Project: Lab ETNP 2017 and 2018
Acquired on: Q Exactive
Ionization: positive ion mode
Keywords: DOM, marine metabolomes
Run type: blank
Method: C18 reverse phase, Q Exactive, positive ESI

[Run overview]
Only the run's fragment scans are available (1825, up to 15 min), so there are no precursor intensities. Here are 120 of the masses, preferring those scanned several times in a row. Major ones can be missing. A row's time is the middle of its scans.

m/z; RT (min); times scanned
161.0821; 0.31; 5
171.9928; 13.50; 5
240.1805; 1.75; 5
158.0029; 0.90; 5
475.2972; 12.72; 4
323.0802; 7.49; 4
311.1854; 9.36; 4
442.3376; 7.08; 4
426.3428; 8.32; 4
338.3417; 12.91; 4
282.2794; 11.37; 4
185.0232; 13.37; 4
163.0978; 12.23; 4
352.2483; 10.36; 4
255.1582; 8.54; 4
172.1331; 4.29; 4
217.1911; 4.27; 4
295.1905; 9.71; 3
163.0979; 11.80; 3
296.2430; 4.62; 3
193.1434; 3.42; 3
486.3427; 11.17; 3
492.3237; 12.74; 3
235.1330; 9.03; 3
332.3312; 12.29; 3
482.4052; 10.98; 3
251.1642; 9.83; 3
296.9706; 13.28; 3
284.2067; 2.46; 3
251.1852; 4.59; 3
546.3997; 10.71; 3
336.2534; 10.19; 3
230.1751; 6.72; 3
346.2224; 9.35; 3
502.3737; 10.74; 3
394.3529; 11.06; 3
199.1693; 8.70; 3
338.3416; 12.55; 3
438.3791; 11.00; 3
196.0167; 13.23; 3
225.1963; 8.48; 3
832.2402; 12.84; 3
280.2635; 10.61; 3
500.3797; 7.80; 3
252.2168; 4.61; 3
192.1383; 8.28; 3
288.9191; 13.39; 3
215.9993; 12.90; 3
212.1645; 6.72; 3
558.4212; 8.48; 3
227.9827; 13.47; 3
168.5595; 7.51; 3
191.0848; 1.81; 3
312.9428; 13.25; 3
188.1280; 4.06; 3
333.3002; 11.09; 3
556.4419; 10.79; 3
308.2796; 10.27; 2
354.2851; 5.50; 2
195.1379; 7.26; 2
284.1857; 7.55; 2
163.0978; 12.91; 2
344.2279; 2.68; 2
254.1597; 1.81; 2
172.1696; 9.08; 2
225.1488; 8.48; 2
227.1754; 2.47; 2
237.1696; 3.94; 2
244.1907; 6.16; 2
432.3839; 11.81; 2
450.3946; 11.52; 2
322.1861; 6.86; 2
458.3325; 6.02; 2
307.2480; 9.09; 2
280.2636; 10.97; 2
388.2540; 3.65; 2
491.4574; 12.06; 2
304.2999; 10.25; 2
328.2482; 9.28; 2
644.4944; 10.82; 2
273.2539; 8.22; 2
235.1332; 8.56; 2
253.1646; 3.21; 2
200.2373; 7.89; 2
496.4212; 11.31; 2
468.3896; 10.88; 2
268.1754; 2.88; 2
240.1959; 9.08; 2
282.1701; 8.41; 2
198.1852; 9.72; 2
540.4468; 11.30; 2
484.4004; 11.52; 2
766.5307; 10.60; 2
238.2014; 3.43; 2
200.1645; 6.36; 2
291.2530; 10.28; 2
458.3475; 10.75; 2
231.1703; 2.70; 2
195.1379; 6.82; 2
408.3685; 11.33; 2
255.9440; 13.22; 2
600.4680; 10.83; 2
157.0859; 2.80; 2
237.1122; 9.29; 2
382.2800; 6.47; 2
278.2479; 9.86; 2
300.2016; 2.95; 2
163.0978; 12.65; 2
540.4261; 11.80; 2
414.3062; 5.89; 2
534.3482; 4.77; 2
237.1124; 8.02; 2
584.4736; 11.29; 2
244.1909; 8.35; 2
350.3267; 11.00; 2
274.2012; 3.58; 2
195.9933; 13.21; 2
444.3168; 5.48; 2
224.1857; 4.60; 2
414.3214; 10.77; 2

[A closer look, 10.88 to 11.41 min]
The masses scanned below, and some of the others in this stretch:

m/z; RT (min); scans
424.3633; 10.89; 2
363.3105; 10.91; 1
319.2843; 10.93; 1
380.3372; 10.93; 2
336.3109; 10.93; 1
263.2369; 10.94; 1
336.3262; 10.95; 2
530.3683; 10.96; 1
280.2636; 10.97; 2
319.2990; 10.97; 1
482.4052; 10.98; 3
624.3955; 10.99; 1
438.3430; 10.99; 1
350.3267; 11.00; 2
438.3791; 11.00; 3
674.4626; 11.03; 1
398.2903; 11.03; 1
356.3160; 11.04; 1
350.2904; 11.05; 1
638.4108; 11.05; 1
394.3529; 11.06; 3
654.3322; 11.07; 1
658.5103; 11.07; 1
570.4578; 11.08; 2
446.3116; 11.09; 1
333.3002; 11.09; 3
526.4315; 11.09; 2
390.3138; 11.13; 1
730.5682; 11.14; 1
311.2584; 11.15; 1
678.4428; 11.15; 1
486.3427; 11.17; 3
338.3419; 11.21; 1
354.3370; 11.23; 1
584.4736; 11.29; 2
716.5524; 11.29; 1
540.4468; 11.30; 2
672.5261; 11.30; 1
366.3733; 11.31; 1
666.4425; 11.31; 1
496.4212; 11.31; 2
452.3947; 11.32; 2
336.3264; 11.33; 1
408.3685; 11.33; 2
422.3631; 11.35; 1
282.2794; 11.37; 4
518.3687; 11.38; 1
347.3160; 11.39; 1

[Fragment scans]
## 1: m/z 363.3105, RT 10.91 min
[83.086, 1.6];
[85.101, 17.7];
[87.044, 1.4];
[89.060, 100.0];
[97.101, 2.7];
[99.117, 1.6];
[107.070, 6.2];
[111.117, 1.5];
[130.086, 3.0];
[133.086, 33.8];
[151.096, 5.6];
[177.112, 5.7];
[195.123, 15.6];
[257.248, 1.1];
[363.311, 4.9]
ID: The ion is C20H43O5+.
Assigned peaks: 85.101 C6H13+ | 107.070 C4H11O3+ | 151.096 C6H15O4+ | 195.123 C8H19O5+ | 363.311 C20H43O5+ precursor

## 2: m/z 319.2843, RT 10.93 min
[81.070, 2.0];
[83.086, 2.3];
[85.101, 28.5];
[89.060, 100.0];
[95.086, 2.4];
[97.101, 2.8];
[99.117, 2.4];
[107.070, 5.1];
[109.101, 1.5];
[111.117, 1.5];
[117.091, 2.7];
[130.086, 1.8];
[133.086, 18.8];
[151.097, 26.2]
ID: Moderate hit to Triethylene Glycol Monododecyl Ether, CCCCCCCCCCCCOCCOCCOCCO; C18H38O4 as [M+H]+. The formula is firmer than the structure. Branching and double-bond position are not determined by this spectrum.
Assigned peaks: 85.101 C6H13+ | 97.101 C7H13+ | 99.117 C7H15+ | 107.070 C4H11O3+ | 151.097 C6H15O4+

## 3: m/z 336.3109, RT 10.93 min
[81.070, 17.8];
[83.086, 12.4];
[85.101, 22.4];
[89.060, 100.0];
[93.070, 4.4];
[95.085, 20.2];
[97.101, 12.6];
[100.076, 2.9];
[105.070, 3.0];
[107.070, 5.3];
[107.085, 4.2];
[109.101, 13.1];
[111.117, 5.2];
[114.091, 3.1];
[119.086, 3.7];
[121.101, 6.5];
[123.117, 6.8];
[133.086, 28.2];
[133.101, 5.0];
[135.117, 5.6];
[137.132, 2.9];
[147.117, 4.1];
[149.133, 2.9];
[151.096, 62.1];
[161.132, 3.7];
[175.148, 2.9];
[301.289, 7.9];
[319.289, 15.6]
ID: Comes out with scan 2, and the two masses fit one molecule, C18H38O4, as [M+H]+ there and [M+NH4]+ here. [M+NH4]+ of C18H38O4; probably Triethylene Glycol Monododecyl Ether, CCCCCCCCCCCCOCCOCCOCCO or a near isomer. Likely class: Organooxygen compounds.
Assigned peaks: 81.070 C6H9+ | 83.086 C6H11+ | 85.101 C6H13+ | 93.070 C7H9+ | 95.085 C7H11+ | 97.101 C7H13+ | 107.070 C4H11O3+ | 107.085 C8H11+ | 109.101 C8H13+ | 111.117 C8H15+ | 121.101 C9H13+ | 123.117 C9H15+ | 133.101 C10H13+ | 135.117 C10H15+ | 147.117 C11H15+ | 151.096 C6H15O4+

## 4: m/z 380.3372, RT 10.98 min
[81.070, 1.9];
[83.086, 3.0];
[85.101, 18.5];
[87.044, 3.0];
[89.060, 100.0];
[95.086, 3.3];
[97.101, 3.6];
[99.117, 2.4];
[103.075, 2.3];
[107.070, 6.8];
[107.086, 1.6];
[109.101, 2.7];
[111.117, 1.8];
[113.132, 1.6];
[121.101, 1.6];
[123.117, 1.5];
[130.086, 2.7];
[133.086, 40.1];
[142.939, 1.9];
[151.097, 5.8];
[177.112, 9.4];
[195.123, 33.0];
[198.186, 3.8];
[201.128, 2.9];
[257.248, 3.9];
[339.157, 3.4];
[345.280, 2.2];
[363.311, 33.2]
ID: [M+NH4]+ of C20H42O5; probably 3,6,9,12-Tetraoxatetracosan-1-ol, CCCCCCCCCCCCOCCOCCOCCOCCO or a near isomer. Likely class: Organooxygen compounds.
Assigned peaks: 85.101 C6H13+ | 107.070 C4H11O3+ | 151.097 C6H15O4+ | 195.123 C8H19O5+ | 363.311 C20H43O5+

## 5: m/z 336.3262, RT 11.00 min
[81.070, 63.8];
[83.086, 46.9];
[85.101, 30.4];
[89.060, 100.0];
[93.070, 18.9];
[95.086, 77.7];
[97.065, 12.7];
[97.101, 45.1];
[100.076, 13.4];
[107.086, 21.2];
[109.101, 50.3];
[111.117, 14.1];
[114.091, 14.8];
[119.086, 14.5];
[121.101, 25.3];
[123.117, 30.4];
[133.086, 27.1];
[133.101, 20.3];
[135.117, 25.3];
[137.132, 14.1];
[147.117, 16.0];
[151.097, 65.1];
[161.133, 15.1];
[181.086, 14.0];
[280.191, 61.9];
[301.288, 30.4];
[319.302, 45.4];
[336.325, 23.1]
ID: Tentative composition C22H42NO+.
Assigned peaks: 81.070 C6H9+ | 83.086 C6H11+ | 85.101 C6H13+ | 93.070 C7H9+ | 95.086 C7H11+ | 97.065 C6H9O+ | 97.101 C7H13+ | 100.076 C5H10NO+ | 107.086 C8H11+ | 109.101 C8H13+ | 111.117 C8H15+ | 114.091 C6H12NO+ | 119.086 C9H11+ | 121.101 C9H13+ | 123.117 C9H15+ | 133.101 C10H13+ | 135.117 C10H15+ | 137.132 C10H17+ | 147.117 C11H15+ | 161.133 C12H17+ | 301.288 C22H37+ | 336.325 C22H42NO+ precursor

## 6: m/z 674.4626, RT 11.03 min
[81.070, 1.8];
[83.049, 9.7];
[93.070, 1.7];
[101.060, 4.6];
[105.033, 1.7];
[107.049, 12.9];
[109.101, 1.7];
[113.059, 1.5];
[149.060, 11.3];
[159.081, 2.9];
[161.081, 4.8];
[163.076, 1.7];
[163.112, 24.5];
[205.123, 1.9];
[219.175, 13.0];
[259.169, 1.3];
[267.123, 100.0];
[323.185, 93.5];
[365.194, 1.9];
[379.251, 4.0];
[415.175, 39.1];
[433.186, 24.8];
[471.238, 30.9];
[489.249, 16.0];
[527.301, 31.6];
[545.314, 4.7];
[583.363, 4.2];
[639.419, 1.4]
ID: [M+NH4]+ of C39H60O8, probably CC(C)(C)c1cc(CCC(=O)OCC(CO)(CO)COC(=O)CCc2cc(C(C)(C)C)c(O)c(C(C)(C)C)c2)cc(C(C)(C)C)c1O.
Structure candidates for C39H60O8 [M+NH4]+, most likely first: 0.77 CC(C)(C)c1cc(CCC(=O)OCC(CO)(CO)COC(=O)CCc2cc(C(C)(C)C)c(O)c(C(C)(C)C)c2)cc(C(C)(C)C)c1O | 0.23 something else
Assigned peaks: 83.049 C5H7O+ | 101.060 C5H9O2+ | 107.049 C7H7O+ hydroxybenzyl | 149.060 C9H9O2+ | 161.081 C7H13O4+ | 163.112 C11H15O+ | 219.175 C15H23O+ (*Cc1cc(C(C)(C)C)c(O)c(C(C)(C)C)c1) | 267.123 C14H19O5+ | 323.185 C18H27O5+ | 433.186 C23H29O8+ | 489.249 C27H37O8+

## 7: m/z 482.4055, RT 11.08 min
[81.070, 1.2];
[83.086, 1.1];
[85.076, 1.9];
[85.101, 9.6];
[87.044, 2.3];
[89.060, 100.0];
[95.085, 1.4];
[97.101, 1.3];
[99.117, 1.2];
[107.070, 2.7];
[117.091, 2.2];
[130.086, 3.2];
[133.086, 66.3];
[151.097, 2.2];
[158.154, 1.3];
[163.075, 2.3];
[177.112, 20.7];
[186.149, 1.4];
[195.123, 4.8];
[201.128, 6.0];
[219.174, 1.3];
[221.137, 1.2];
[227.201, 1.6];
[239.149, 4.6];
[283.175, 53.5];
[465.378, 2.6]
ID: Ion C25H56NO7+, likely [M+NH4]+ of C25H52O7; structure open.
Structure candidates for C25H52O7 [M+NH4]+, most likely first: 0.27 CCCCCCCCCCCCCOCCOCCOCCOCCOCCOCCO | 0.08 CCCCCCCCCCCC(C)OCCOCCOCCOCCOCCOCCO (in silico) | 0.65 something else
Assigned peaks: 85.101 C6H13+ | 195.123 C8H19O5+ | 201.128 C14H17O+ | 239.149 C10H23O6+ | 283.175 C12H27O7+

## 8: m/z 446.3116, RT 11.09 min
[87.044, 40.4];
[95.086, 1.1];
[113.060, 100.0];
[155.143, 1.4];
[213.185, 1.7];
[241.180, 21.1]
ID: Tentative composition C23H44NO7+. Another ion of the same compound would help confirm this.
Assigned peaks: 87.044 C4H7O2+ | 113.060 C6H9O2+ | 241.180 C14H25O3+

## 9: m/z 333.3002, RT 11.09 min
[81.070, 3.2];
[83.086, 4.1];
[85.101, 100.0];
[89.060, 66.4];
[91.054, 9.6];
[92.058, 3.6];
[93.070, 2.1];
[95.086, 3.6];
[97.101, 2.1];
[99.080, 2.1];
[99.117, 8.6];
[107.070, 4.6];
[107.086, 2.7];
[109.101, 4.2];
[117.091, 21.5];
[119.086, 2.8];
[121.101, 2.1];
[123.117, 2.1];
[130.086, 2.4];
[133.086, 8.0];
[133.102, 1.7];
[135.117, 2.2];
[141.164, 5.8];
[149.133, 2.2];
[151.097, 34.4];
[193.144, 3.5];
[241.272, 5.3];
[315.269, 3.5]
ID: Ion C19H41O4+, likely [M+H]+ of C19H40O4; structure open.
Structure candidates for C19H40O4 [M+H]+, most likely first: 0.26 1-[1-(1-decoxypropan-2-yloxy)propan-2-yloxy]propan-2-ol, CCCCCCCCCCOCC(C)OCC(C)OCC(C)O | 0.11 2-[2-(2-tridecoxyethoxy)ethoxy]ethanol, CCCCCCCCCCCCCOCCOCCOCCO | 0.03 CC(CO)OCC(C)OCC(C)OC(C)(C)C(C)CC(C)(C)C | 0.60 something else
Assigned peaks: 83.086 C6H11+ | 85.101 C6H13+ | 91.054 C7H7+ | 99.117 C7H15+ | 107.070 C4H11O3+ | 109.101 C8H13+ | 117.091 C6H13O2+ | 141.164 C10H21+ | 151.097 C6H15O4+

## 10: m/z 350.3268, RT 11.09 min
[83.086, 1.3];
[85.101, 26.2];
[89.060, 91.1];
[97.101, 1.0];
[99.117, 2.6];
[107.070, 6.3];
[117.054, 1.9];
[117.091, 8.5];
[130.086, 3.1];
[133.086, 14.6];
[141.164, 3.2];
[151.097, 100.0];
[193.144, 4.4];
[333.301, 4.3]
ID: Tentatively 2-[2-(2-tridecoxyethoxy)ethoxy]ethanol, CCCCCCCCCCCCCOCCOCCOCCO or a related isomer (C19H40O4, [M+NH4]+). Likely class: Organooxygen compounds.
Assigned peaks: 85.101 C6H13+ | 107.070 C4H11O3+ | 117.091 C6H13O2+ | 151.097 C6H15O4+ | 193.144 C9H21O4+

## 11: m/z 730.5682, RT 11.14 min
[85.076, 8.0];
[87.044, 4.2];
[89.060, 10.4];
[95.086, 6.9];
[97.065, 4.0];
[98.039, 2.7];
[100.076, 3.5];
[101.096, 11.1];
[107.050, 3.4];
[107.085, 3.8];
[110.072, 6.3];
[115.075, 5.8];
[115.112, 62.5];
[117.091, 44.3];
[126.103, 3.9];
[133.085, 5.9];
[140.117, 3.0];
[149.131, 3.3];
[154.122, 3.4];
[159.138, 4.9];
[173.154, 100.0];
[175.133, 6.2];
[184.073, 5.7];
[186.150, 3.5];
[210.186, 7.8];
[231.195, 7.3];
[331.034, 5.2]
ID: Ion C37H80NO12+, likely [M+NH4]+ of C37H76O12; structure open. Likely class: Organooxygen compounds.
Structure candidates for C37H76O12 [M+NH4]+, most likely first: 0.38 CCCCOCC(C)OCC(C)OCC(C)OCC(C)OCC(C)OCC(C)OCC(C)OCC(C)OCC(C)OCC(C)OCC(C)O | 0.13 CCCCOC(C)COC(C)COC(C)COC(C)COC(C)COC(C)COC(C)COC(C)COC(C)COC(C)COC(C)CO | 0.03 CCCCOCCCOCCCOCCCOCCCOCCCOCCCOCCCOCCCOCCCOCCCOCCCO | 0.46 something else
Assigned peaks: 87.044 C4H7O2+ | 89.060 C4H9O2+ | 95.086 C7H11+ | 101.096 C6H13O+ | 115.075 C6H11O2+ | 115.112 C7H15O+ | 117.091 C6H13O2+ | 133.085 C6H13O3+ | 159.138 C9H19O2+ | 173.154 C10H21O2+ | 175.133 C9H19O3+ | 210.186 C13H24NO+ | 231.195 C13H27O3+

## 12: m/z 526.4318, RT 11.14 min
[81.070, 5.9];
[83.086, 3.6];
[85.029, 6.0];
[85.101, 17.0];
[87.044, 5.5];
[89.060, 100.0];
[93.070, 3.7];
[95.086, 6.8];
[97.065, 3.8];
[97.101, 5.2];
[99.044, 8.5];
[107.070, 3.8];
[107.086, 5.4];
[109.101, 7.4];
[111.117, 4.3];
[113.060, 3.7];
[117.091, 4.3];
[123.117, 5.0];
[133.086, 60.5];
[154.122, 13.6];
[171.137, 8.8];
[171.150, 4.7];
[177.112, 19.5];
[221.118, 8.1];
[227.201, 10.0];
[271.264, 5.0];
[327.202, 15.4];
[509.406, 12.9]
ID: Ion C27H60NO8+, likely [M+NH4]+ of C27H56O8; structure open.
Structure candidates for C27H56O8 [M+NH4]+, most likely first: 0.19 CCCCCCCCCCCCCOCCOCCOCCOCCOCCOCCOCCO | 0.10 CCCCCCCCCCCC(C)OCCOCCOCCOCCOCCOCCOCCO (in silico) | 0.71 something else
Assigned peaks: 81.070 C6H9+ | 85.029 C4H5O2+ | 85.101 C6H13+ | 87.044 C4H7O2+ | 95.086 C7H11+ | 97.101 C7H13+ | 99.044 C5H7O2+ | 107.086 C8H11+ | 109.101 C8H13+ | 111.117 C8H15+ | 117.091 C6H13O2+ | 123.117 C9H15+ | 154.122 C9H16NO+ | 171.137 C10H19O2+ | 221.118 C13H17O3+ | 227.201 C14H27O2+ | 271.264 C17H35O2+ | 327.202 C14H31O8+ | 509.406 C27H57O8+

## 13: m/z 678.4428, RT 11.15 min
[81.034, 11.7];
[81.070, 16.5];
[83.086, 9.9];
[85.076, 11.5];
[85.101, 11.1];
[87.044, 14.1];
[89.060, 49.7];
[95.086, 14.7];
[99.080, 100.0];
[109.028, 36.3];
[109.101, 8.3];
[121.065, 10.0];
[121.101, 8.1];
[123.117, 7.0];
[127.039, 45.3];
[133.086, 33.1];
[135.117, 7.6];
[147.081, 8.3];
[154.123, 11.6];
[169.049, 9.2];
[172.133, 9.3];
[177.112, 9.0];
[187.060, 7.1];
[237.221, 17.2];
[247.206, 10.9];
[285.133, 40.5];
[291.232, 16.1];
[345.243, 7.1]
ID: Tentative composition C34H64NO12+. A better scan would help confirm this.
Assigned peaks: 81.034 C5H5O+ | 81.070 C6H9+ | 83.086 C6H11+ | 85.101 C6H13+ | 87.044 C4H7O2+ | 89.060 C4H9O2+ | 95.086 C7H11+ | 99.080 C6H11O+ | 109.028 C6H5O2+ | 109.101 C8H13+ | 121.065 C8H9O+ | 121.101 C9H13+ | 123.117 C9H15+ | 127.039 C6H7O3+ | 133.086 C6H13O3+ | 135.117 C10H15+ | 147.081 C10H11O+ | 154.123 C9H16NO+ | 169.049 C8H9O4+ | 172.133 C9H18NO2+ | 177.112 C8H17O4+ | 187.060 C8H11O5+ | 237.221 C16H29O+ | 247.206 C17H27O+ | 285.133 C14H21O6+ | 291.232 C19H31O2+ | 345.243 C22H33O3+

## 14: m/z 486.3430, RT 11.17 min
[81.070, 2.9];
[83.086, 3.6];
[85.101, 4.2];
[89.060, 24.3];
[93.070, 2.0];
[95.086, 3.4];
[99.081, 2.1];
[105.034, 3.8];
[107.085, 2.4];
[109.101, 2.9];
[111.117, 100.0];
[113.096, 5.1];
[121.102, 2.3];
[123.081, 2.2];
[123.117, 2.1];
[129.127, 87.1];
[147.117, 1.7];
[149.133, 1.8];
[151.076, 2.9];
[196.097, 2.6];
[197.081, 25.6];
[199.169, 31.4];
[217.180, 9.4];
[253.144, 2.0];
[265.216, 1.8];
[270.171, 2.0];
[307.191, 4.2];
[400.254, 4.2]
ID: Ion C26H48NO7+, likely [M+NH4]+ of C26H44O7; structure open. A better scan would help confirm this.
Assigned peaks: 85.101 C6H13+ | 111.117 C8H15+ | 113.096 C7H13O+ | 129.127 C8H17O+ | 197.081 C10H13O4+ | 199.169 C12H23O2+ | 217.180 C12H25O3+

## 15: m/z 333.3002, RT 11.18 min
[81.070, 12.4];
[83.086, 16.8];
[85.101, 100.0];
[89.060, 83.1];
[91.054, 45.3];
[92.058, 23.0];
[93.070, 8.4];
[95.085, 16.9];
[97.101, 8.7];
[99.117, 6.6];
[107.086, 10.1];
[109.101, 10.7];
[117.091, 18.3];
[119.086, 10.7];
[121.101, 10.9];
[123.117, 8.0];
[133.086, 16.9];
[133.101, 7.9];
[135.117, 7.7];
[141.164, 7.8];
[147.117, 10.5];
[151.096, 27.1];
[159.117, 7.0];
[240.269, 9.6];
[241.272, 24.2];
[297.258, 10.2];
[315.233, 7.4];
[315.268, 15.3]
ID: Tentatively 2-[2-(2-tridecoxyethoxy)ethoxy]ethanol, CCCCCCCCCCCCCOCCOCCOCCO or a related isomer (C19H40O4, [M+H]+). Likely class: Organooxygen compounds.
Structure candidates for C19H40O4 [M+H]+, most likely first: 0.39 2-[2-(2-tridecoxyethoxy)ethoxy]ethanol, CCCCCCCCCCCCCOCCOCCOCCO | 0.61 something else
Assigned peaks: 81.070 C6H9+ | 83.086 C6H11+ | 85.101 C6H13+ | 91.054 C7H7+ | 93.070 C7H9+ | 95.085 C7H11+ | 97.101 C7H13+ | 99.117 C7H15+ | 107.086 C8H11+ | 109.101 C8H13+ | 117.091 C6H13O2+ | 119.086 C9H11+ | 121.101 C9H13+ | 123.117 C9H15+ | 133.101 C10H13+ | 135.117 C10H15+ | 141.164 C10H21+ | 147.117 C11H15+ | 151.096 C6H15O4+

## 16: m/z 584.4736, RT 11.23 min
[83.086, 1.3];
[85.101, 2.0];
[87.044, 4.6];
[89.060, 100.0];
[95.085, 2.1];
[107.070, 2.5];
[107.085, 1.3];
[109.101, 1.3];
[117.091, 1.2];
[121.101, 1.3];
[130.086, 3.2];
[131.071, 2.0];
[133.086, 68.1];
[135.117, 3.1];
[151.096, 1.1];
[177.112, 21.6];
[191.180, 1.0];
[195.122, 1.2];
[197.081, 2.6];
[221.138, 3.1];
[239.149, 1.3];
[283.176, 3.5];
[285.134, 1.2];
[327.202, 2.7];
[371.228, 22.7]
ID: Tentatively CCCCCCCCCCCCCCOCCOCCOCCOCCOCCOCCOCCOCCO or a related isomer (C30H62O9, [M+NH4]+). Likely class: Organooxygen compounds.
Assigned peaks: 87.044 C4H7O2+ | 89.060 C4H9O2+ | 133.086 C6H13O3+ | 177.112 C8H17O4+ | 371.228 C16H35O9+

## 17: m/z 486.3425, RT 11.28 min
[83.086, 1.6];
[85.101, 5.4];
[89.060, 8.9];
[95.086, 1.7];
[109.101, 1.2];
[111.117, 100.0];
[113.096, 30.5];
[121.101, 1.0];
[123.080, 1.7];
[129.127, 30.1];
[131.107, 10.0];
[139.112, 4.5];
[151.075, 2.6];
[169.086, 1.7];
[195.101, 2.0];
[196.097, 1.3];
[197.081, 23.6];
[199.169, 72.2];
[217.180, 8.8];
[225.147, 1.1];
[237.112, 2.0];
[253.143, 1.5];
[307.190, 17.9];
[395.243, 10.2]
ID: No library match. Tentative formulas, best first: C26H48NO7+, score 0.65. Assuming C26H48NO7+: assigned ions: 217.180 C12H25O3+, 199.169 C12H23O2+, 197.081 C10H13O4+, 139.112 C9H15O+, 131.107 C7H15O2+, 129.127 C8H17O+, 113.096 C7H13O+, 111.117 C8H15+, 85.101 C6H13+.

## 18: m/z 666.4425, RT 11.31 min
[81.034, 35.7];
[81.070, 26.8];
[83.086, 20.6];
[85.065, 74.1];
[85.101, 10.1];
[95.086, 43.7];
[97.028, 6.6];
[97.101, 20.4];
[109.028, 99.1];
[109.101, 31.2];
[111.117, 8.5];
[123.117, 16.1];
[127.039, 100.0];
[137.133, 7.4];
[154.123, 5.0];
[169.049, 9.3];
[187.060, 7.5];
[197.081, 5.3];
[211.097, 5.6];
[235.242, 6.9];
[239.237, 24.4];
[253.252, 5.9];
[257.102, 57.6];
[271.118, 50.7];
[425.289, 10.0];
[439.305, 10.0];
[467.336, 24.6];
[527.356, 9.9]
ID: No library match. No formula scored well. Fragments with one fitting formula: 137.133 C10H17+, 127.039 C6H7O3+, 123.117 C9H15+, 111.117 C8H15+, 109.101 C8H13+, 109.028 C6H5O2+, 97.101 C7H13+, 97.028 C5H5O2+, 95.086 C7H11+, 85.101 C6H13+, 85.065 C5H9O+, 83.086 C6H11+, 81.070 C6H9+, 81.034 C5H5O+.

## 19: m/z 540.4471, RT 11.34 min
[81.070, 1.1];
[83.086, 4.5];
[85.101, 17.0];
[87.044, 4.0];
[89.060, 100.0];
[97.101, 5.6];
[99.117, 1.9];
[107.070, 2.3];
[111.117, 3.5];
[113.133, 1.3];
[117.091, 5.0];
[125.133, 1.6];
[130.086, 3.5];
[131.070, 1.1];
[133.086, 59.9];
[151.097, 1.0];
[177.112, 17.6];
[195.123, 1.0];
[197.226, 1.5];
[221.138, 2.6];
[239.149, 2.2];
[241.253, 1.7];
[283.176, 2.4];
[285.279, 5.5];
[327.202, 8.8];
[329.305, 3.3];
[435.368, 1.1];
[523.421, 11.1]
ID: Tentatively CCCCCCCCCCCCCCOCCOCCOCCOCCOCCOCCOCCO or a related isomer (C28H58O8, [M+NH4]+).
Assigned peaks: 83.086 C6H11+ | 85.101 C6H13+ | 87.044 C4H7O2+ | 97.101 C7H13+ | 117.091 C6H13O2+ | 285.279 C18H37O2+ | 327.202 C14H31O8+ | 523.421 C28H59O8+

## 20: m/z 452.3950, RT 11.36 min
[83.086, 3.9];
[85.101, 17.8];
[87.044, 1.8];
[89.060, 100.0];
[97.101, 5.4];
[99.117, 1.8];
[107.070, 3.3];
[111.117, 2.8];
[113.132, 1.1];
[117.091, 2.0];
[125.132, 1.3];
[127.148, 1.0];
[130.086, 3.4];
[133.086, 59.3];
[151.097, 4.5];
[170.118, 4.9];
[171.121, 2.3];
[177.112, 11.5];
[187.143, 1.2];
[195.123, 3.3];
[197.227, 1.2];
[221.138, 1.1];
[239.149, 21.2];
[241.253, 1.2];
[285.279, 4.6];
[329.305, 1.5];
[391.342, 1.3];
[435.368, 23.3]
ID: [M+NH4]+ of C24H50O6; probably CCCCCCCCCCCCCCOCCOCCOCCOCCOCCO or a near isomer. Likely class: Organooxygen compounds.
Assigned peaks: 85.101 C6H13+ | 97.101 C7H13+ | 151.097 C6H15O4+ | 170.118 C9H16NO2+ | 239.149 C10H23O6+ | 435.368 C24H51O6+

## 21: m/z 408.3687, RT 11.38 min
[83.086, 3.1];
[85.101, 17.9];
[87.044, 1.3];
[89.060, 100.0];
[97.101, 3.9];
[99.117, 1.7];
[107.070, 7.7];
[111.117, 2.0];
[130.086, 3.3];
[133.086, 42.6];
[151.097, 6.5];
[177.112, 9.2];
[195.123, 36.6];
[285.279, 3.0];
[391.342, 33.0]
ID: Tentatively 2-[2-[2-(2-tetradecoxyethoxy)ethoxy]ethoxy]ethanol, CCCCCCCCCCCCCCOCCOCCOCCOCCO or a related isomer (C22H46O5, [M+NH4]+).
Assigned peaks: 85.101 C6H13+ | 107.070 C4H11O3+ | 151.097 C6H15O4+ | 195.123 C8H19O5+ | 391.342 C22H47O5+

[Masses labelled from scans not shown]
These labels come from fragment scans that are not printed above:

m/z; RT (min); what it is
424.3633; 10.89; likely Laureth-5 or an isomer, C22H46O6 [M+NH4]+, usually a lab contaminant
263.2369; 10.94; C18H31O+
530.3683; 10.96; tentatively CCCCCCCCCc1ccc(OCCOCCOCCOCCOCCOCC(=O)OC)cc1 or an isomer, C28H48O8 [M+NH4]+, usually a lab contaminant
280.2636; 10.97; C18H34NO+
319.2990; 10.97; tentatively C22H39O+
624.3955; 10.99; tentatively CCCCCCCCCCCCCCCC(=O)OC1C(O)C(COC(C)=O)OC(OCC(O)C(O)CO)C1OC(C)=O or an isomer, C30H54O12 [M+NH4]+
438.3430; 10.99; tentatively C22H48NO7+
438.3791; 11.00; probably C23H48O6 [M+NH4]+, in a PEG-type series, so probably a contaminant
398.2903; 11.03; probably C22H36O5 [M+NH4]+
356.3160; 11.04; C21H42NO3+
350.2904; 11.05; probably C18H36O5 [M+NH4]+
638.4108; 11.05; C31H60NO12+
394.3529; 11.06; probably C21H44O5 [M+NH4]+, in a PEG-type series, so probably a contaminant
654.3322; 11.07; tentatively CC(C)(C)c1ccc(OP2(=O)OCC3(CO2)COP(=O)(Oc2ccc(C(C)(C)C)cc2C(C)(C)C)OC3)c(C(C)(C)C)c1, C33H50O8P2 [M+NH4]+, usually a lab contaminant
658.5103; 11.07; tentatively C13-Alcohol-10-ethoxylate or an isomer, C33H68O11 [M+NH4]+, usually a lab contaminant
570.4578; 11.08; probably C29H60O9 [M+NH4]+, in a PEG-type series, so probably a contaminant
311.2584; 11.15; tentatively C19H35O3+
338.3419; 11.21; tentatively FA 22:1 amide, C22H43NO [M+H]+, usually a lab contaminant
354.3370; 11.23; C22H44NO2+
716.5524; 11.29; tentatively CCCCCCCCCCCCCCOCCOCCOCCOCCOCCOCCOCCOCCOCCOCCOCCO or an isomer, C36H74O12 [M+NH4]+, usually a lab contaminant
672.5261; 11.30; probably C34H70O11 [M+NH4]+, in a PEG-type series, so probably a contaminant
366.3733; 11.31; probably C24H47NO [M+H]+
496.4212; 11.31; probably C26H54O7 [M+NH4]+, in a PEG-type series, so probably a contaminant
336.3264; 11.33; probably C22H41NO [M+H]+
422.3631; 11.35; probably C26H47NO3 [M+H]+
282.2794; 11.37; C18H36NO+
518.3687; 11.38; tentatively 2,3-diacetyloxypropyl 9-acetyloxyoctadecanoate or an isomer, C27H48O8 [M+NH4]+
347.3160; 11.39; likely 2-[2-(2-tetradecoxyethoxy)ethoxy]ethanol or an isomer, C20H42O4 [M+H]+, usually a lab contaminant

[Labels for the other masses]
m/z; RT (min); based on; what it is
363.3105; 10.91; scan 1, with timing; probably [M+H]+ of the molecule that gives 380.3372 (likely 3,6,9,12-Tetraoxatetracosan-1-ol or an isomer), usually a lab contaminant
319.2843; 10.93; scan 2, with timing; probably [M+H]+ of the molecule that gives 336.3109 (likely Triethylene Glycol Monododecyl Ether or an isomer), usually a lab contaminant
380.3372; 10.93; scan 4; likely 3,6,9,12-Tetraoxatetracosan-1-ol or an isomer, C20H42O5 [M+NH4]+, usually a lab contaminant
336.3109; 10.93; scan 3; likely Triethylene Glycol Monododecyl Ether or an isomer, C18H38O4 [M+NH4]+, usually a lab contaminant
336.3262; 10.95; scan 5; tentatively C22H42NO+
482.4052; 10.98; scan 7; probably C25H52O7 [M+NH4]+, in a PEG-type series, so probably a contaminant
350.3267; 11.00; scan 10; tentatively 2-[2-(2-tridecoxyethoxy)ethoxy]ethanol or an isomer, C19H40O4 [M+NH4]+, usually a lab contaminant
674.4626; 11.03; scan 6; likely CC(C)(C)c1cc(CCC(=O)OCC(CO)(CO)COC(=O)CCc2cc(C(C)(C)C)c(O)c(C(C)(C)C)c2)cc(C(C)(C)C)c1O, C39H60O8 [M+NH4]+, usually a lab contaminant
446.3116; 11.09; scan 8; tentatively C23H44NO7+
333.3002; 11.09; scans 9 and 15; tentatively 2-[2-(2-tridecoxyethoxy)ethoxy]ethanol or an isomer, C19H40O4 [M+H]+, usually a lab contaminant
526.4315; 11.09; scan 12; probably C27H56O8 [M+NH4]+, in a PEG-type series, so probably a contaminant
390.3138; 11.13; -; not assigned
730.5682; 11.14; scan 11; probably C37H76O12 [M+NH4]+
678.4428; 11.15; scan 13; tentatively C34H64NO12+
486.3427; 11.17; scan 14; probably C26H44O7 [M+NH4]+
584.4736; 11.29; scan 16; tentatively CCCCCCCCCCCCCCOCCOCCOCCOCCOCCOCCOCCOCCO or an isomer, C30H62O9 [M+NH4]+, usually a lab contaminant
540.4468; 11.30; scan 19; tentatively CCCCCCCCCCCCCCOCCOCCOCCOCCOCCOCCOCCO or an isomer, C28H58O8 [M+NH4]+, usually a lab contaminant
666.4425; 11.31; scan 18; not assigned
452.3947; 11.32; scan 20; likely CCCCCCCCCCCCCCOCCOCCOCCOCCOCCO or an isomer, C24H50O6 [M+NH4]+, usually a lab contaminant
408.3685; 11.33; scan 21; tentatively 2-[2-[2-(2-tetradecoxyethoxy)ethoxy]ethoxy]ethanol or an isomer, C22H46O5 [M+NH4]+, usually a lab contaminant

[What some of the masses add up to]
- At 10.93 min, 2 masses probably come from one molecule, likely 3,6,9,12-Tetraoxatetracosan-1-ol or an isomer (C20H42O5), usually a lab contaminant: 380.3372 [M+NH4]+ and 363.3105 [M+H]+.
- At 10.93 min, 2 masses probably come from one molecule, likely Triethylene Glycol Monododecyl Ether or an isomer (C18H38O4), usually a lab contaminant: 336.3109 [M+NH4]+ and 319.2843 [M+H]+.